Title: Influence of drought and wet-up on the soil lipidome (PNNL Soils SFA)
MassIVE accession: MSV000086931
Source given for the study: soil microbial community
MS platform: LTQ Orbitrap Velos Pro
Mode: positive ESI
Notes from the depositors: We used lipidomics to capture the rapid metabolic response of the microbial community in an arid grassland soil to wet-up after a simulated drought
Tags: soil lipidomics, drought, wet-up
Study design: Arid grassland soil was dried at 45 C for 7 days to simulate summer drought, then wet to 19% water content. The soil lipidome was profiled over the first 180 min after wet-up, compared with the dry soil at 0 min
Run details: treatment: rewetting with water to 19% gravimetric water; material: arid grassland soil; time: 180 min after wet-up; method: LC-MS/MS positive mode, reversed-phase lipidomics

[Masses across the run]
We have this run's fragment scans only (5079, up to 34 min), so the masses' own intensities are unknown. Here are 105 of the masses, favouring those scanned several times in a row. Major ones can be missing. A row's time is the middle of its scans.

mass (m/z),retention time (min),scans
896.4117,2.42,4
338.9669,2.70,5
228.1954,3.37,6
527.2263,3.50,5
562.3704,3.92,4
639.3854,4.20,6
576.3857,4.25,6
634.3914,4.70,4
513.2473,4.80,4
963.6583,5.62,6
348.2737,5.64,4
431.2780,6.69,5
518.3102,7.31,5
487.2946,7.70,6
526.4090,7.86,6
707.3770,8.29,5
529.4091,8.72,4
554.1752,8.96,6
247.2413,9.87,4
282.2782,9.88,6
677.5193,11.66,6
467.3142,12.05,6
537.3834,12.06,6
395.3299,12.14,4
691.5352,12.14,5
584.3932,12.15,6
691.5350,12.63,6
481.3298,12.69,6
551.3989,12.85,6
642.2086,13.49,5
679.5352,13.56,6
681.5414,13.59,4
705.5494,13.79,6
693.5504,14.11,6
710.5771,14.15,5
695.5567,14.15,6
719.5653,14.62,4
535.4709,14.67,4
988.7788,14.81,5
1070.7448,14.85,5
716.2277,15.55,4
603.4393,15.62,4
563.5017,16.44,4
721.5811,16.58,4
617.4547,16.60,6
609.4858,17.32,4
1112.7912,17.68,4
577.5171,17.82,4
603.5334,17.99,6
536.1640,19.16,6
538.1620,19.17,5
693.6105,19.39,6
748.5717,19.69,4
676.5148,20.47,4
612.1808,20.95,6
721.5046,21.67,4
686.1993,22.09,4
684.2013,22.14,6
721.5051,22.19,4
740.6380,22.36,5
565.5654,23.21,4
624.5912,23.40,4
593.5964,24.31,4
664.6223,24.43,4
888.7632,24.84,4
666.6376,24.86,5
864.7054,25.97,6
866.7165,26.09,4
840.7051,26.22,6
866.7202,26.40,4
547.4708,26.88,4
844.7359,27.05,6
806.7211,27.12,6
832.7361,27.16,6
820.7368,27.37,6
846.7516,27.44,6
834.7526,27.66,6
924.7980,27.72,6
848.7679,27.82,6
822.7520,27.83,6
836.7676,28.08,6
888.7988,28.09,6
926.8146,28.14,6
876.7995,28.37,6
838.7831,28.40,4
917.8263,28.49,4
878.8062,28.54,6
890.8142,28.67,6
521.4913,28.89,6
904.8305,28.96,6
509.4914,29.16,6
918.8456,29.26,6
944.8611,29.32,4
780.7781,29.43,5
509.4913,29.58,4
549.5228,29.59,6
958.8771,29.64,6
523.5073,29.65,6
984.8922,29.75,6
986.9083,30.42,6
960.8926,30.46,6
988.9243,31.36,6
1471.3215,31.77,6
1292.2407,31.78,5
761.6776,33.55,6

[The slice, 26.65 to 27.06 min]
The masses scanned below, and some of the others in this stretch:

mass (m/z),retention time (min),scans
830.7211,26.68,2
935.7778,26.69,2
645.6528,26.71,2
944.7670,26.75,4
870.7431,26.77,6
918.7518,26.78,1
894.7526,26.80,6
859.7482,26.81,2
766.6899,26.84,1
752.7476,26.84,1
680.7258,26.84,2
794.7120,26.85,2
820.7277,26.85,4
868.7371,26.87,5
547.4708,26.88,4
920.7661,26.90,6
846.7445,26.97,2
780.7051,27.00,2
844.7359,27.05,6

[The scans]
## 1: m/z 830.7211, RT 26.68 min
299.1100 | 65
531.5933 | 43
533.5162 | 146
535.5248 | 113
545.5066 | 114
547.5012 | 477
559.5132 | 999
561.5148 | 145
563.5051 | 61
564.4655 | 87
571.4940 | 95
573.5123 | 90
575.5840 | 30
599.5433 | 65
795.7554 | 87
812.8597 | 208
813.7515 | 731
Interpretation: Tentative composition C52H96NO6+.

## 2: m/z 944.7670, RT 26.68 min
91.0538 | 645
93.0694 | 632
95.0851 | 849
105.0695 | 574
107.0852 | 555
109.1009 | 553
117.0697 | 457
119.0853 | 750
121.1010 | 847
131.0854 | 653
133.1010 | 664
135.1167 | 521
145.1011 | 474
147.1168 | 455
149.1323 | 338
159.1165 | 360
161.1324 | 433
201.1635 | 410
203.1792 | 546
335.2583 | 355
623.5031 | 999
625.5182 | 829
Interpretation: Lipid: TG 58:10 (C61H98O6, [M+NH4]+).
Peak assignments: 625.5182 C41H69O4+; 623.5031 C41H67O4+; 335.2583 C21H35O3+; 203.1792 C15H23+; 201.1635 C15H21+; 161.1324 C12H17+; 159.1165 C12H15+; 149.1323 C11H17+; 147.1168 C11H15+; 145.1011 C11H13+; 135.1167 C10H15+; 133.1010 C10H13+; 131.0854 C10H11+; 121.1010 C9H13+; 119.0853 C9H11+; 117.0697 C9H9+; 109.1009 C8H13+; 107.0852 C8H11+; 105.0695 C8H9+; 95.0851 C7H11+; 93.0694 C7H9+; 91.0538 C7H7+

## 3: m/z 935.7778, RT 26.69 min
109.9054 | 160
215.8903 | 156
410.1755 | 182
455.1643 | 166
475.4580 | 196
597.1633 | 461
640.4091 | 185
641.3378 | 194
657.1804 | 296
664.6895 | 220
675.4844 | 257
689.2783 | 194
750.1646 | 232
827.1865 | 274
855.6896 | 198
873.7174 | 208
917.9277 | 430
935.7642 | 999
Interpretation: Tentative composition C59H103N2O6+. Another ion of the same compound would help confirm this.

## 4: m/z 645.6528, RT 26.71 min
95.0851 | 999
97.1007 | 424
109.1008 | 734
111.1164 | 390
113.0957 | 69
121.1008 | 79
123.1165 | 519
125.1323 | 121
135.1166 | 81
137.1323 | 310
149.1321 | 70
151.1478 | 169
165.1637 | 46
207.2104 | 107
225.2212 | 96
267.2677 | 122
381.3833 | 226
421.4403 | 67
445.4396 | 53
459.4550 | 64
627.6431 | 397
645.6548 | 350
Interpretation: Composition C44H85O2+; not identified further. Confidence 0.99.
Peak assignments: 645.6548 C44H85O2+ (precursor); 627.6431 C44H83O+; 459.4550 C32H59O+; 445.4396 C31H57O+; 421.4403 C29H57O+; 267.2677 C18H35O+; 225.2212 C15H29O+; 207.2104 C15H27+; 165.1637 C12H21+; 151.1478 C11H19+; 149.1321 C11H17+; 137.1323 C10H17+; 135.1166 C10H15+; 125.1323 C9H17+; 123.1165 C9H15+; 121.1008 C9H13+; 113.0957 C7H13O+; 111.1164 C8H15+; 109.1008 C8H13+; 97.1007 C7H13+; 95.0851 C7H11+

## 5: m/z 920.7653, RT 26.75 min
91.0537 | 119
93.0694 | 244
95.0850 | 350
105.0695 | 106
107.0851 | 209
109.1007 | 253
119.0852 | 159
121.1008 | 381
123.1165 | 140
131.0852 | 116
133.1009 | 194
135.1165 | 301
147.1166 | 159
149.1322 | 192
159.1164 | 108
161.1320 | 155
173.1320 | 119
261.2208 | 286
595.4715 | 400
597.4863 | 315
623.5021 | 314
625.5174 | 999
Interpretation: triacylglycerol; TG 56:8; C59H98O6; [M+NH4]+.
Peak assignments: 625.5174 C41H69O4+; 623.5021 C41H67O4+; 597.4863 C39H65O4+; 595.4715 C39H63O4+; 261.2208 C18H29O+; 173.1320 C13H17+; 161.1320 C12H17+; 159.1164 C12H15+; 149.1322 C11H17+; 147.1166 C11H15+; 135.1165 C10H15+; 133.1009 C10H13+; 131.0852 C10H11+; 123.1165 C9H15+; 121.1008 C9H13+; 119.0852 C9H11+; 109.1007 C8H13+; 107.0851 C8H11+; 105.0695 C8H9+; 95.0850 C7H11+; 93.0694 C7H9+; 91.0537 C7H7+

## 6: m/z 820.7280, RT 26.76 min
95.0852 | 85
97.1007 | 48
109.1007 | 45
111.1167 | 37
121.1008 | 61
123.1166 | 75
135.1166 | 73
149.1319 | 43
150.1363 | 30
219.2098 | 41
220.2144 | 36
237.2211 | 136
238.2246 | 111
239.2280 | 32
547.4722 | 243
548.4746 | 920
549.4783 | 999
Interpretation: Fragments with one fitting formula: 135.1166 C10H15+, 123.1166 C9H15+, 121.1008 C9H13+, 95.0852 C7H11+. Formula: undetermined. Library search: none.

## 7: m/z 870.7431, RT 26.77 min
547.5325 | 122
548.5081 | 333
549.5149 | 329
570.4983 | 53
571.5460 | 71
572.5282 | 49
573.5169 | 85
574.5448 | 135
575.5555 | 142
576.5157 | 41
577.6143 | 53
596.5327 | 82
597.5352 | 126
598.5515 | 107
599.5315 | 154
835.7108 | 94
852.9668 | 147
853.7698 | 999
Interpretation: Tentative composition C55H98NO6+. What was isolated is the M+2 isotope of that ion.

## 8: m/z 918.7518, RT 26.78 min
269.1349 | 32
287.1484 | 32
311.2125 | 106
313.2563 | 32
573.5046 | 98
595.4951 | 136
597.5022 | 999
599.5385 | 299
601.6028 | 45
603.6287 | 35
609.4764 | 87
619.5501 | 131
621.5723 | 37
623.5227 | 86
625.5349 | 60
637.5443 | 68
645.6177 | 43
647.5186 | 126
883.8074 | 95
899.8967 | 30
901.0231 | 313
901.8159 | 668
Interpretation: C59H100NO6+; most likely C59H96O6 as [M+NH4]+. No structure assigned. Confidence 0.78. Likely class: Glycerolipids.
Peak assignments: 645.6177 C43H81O3+; 625.5349 C45H69O+; 623.5227 C38H71O6+; 619.5501 C39H73NO4+•; 599.5385 C40H71O3+; 597.5022 C43H65O+; 595.4951 C39H65NO3+•

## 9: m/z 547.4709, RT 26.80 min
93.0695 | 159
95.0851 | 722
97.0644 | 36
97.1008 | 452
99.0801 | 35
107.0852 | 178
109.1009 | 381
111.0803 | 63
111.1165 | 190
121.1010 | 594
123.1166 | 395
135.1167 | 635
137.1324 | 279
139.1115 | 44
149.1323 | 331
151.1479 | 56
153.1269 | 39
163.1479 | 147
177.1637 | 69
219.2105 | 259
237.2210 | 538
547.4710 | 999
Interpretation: Composition C35H63O4+; not identified further. Confidence 0.97. Likely class: Glycerolipids.
Peak assignments: 547.4710 C35H63O4+ (precursor); 237.2210 C16H29O+; 219.2105 C16H27+; 177.1637 C13H21+; 163.1479 C12H19+; 153.1269 C10H17O+; 151.1479 C11H19+; 149.1323 C11H17+; 139.1115 C9H15O+; 137.1324 C10H17+; 135.1167 C10H15+; 123.1166 C9H15+; 121.1010 C9H13+; 111.1165 C8H15+; 111.0803 C7H11O+; 109.1009 C8H13+; 107.0852 C8H11+; 99.0801 C6H11O+; 97.1008 C7H13+; 97.0644 C6H9O+; 95.0851 C7H11+; 93.0695 C7H9+

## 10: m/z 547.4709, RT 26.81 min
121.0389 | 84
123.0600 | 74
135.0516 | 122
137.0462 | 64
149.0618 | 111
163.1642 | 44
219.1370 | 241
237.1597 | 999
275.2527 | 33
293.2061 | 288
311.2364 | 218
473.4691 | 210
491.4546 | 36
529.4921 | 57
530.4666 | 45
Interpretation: Composition C35H63O4+; not identified further. A better scan would help confirm this. Some main peaks are unassigned, so the spectrum may be mixed.

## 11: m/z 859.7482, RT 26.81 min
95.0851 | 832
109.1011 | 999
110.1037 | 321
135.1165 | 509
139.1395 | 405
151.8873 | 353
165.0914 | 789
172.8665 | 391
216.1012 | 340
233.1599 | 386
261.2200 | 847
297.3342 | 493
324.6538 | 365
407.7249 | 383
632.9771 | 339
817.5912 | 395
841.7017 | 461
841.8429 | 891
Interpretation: Tentative composition C53H99N2O6+. Another ion of the same compound would help confirm this.

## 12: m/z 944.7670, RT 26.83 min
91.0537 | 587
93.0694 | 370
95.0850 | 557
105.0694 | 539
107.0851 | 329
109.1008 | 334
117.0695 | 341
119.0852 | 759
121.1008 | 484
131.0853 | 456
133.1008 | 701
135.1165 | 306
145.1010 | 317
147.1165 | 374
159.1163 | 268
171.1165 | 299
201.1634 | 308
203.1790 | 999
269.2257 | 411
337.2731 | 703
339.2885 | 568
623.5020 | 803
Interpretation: Tentative composition C61H102NO6+.
Peak assignments: 623.5020 C41H67O4+; 339.2885 C21H39O3+; 337.2731 C21H37O3+; 269.2257 C20H29+; 203.1790 C15H23+; 201.1634 C15H21+; 171.1165 C13H15+; 159.1163 C12H15+; 147.1165 C11H15+; 145.1010 C11H13+; 135.1165 C10H15+; 133.1008 C10H13+; 131.0853 C10H11+; 121.1008 C9H13+; 119.0852 C9H11+; 117.0695 C9H9+; 109.1008 C8H13+; 107.0851 C8H11+; 105.0694 C8H9+; 95.0850 C7H11+; 93.0694 C7H9+; 91.0537 C7H7+

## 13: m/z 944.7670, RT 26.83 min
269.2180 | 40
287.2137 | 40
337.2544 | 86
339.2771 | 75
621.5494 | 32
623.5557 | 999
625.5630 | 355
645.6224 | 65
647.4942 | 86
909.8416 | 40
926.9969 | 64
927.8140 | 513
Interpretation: Tentative composition C61H102NO6+. A better scan would help confirm this. Confidence 0.77.
Peak assignments: 623.5557 C46H71+

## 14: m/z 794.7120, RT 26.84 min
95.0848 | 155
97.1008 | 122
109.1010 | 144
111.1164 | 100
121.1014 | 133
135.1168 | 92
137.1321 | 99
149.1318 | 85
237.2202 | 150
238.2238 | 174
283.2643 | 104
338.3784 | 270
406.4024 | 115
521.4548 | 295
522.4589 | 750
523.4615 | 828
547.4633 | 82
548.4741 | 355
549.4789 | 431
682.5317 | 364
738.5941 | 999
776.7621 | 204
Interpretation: Composition C49H94NO6+; not identified further. What was isolated is the M+2 isotope of that ion.

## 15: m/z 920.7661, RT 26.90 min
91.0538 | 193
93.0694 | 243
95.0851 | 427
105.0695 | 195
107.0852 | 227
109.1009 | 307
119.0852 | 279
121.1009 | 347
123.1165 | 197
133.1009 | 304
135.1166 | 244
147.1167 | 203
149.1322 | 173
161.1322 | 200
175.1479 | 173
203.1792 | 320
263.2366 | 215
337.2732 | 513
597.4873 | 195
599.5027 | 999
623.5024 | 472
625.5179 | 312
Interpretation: triacylglycerol; TG 56:8; C59H98O6; [M+NH4]+.
Peak assignments: 625.5179 C41H69O4+; 623.5024 C41H67O4+; 599.5027 C39H67O4+; 597.4873 C39H65O4+; 337.2732 C21H37O3+; 263.2366 C18H31O+; 203.1792 C15H23+; 175.1479 C13H19+; 161.1322 C12H17+; 149.1322 C11H17+; 147.1167 C11H15+; 135.1166 C10H15+; 133.1009 C10H13+; 123.1165 C9H15+; 121.1009 C9H13+; 119.0852 C9H11+; 109.1009 C8H13+; 107.0852 C8H11+; 105.0695 C8H9+; 95.0851 C7H11+; 93.0694 C7H9+; 91.0538 C7H7+

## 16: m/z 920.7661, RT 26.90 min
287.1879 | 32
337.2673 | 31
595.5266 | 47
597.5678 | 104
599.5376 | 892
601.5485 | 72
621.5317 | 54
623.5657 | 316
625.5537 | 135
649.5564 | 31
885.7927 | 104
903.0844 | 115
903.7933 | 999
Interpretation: Tentative composition C59H102NO6+.

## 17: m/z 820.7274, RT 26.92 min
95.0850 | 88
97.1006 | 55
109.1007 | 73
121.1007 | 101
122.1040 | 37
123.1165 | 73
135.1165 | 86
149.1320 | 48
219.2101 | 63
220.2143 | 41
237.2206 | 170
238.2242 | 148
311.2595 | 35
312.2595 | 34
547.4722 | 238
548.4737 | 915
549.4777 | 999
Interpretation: Fragments with one fitting formula: 135.1165 C10H15+, 123.1165 C9H15+, 121.1007 C9H13+, 109.1007 C8H13+, 97.1006 C7H13+, 95.0850 C7H11+. Formula: undetermined. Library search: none.

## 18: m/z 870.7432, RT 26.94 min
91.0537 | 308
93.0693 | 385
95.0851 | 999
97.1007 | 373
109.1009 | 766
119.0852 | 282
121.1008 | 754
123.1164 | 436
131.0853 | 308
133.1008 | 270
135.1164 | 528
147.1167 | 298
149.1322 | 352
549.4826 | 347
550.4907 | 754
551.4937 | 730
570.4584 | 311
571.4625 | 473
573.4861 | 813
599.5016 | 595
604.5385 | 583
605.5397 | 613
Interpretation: Tentative composition C55H98NO6+. What was isolated is the M+2 isotope of that ion. Confidence 0.69.

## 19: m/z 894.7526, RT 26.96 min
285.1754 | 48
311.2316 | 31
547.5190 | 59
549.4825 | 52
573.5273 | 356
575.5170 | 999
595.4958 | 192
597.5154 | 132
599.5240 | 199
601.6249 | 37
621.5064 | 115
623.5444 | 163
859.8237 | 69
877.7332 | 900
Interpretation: Composition C57H100NO6+; not identified further. Confidence 0.91.
Peak assignments: 621.5064 C38H69O6+; 599.5240 C36H71O6+; 595.4958 C39H65NO3+•; 575.5170 C41H67O+; 573.5273 C41H67N+•

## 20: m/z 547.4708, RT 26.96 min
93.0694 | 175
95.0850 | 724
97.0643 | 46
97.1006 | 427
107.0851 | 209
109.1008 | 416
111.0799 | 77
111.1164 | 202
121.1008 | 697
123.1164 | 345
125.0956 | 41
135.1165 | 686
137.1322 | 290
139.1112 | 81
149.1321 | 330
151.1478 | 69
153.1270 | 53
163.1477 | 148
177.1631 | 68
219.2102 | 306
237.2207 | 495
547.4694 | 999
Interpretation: Composition C35H63O4+; not identified further. Confidence 0.97. Likely class: Glycerolipids.
Peak assignments: 547.4694 C35H63O4+ (precursor); 237.2207 C16H29O+; 219.2102 C16H27+; 177.1631 C13H21+; 163.1477 C12H19+; 153.1270 C10H17O+; 151.1478 C11H19+; 149.1321 C11H17+; 139.1112 C9H15O+; 137.1322 C10H17+; 135.1165 C10H15+; 125.0956 C8H13O+; 123.1164 C9H15+; 121.1008 C9H13+; 111.1164 C8H15+; 111.0799 C7H11O+; 109.1008 C8H13+; 107.0851 C8H11+; 97.1006 C7H13+; 97.0643 C6H9O+; 95.0850 C7H11+; 93.0694 C7H9+

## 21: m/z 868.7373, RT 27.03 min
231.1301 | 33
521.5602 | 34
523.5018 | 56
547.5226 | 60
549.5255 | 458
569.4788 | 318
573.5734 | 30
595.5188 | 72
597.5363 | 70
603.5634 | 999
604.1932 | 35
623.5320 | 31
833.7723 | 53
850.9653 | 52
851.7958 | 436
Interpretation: Tentative composition C55H98NO6+.

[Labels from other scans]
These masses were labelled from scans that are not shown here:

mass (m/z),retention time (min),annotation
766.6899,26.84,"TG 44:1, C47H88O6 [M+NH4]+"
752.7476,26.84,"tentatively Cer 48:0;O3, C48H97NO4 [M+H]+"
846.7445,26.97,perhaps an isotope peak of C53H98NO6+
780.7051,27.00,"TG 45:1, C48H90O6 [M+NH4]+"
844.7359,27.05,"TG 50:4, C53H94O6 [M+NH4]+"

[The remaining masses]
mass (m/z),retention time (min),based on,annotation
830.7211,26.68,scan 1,tentatively C52H96NO6+
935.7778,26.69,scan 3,tentatively C59H103N2O6+
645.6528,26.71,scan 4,C44H85O2+
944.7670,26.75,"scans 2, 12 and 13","TG 58:10, C61H98O6 [M+NH4]+"
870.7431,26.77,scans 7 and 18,perhaps an isotope peak of C55H98NO6+
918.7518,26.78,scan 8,probably C59H96O6 [M+NH4]+
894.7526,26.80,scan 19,C57H100NO6+
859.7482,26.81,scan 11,tentatively C53H99N2O6+
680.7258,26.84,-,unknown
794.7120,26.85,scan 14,perhaps an isotope peak of C49H94NO6+
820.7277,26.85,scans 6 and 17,unknown
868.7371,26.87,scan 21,tentatively C55H98NO6+
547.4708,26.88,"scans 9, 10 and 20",C35H63O4+
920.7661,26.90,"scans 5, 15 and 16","TG 56:8, C59H98O6 [M+NH4]+"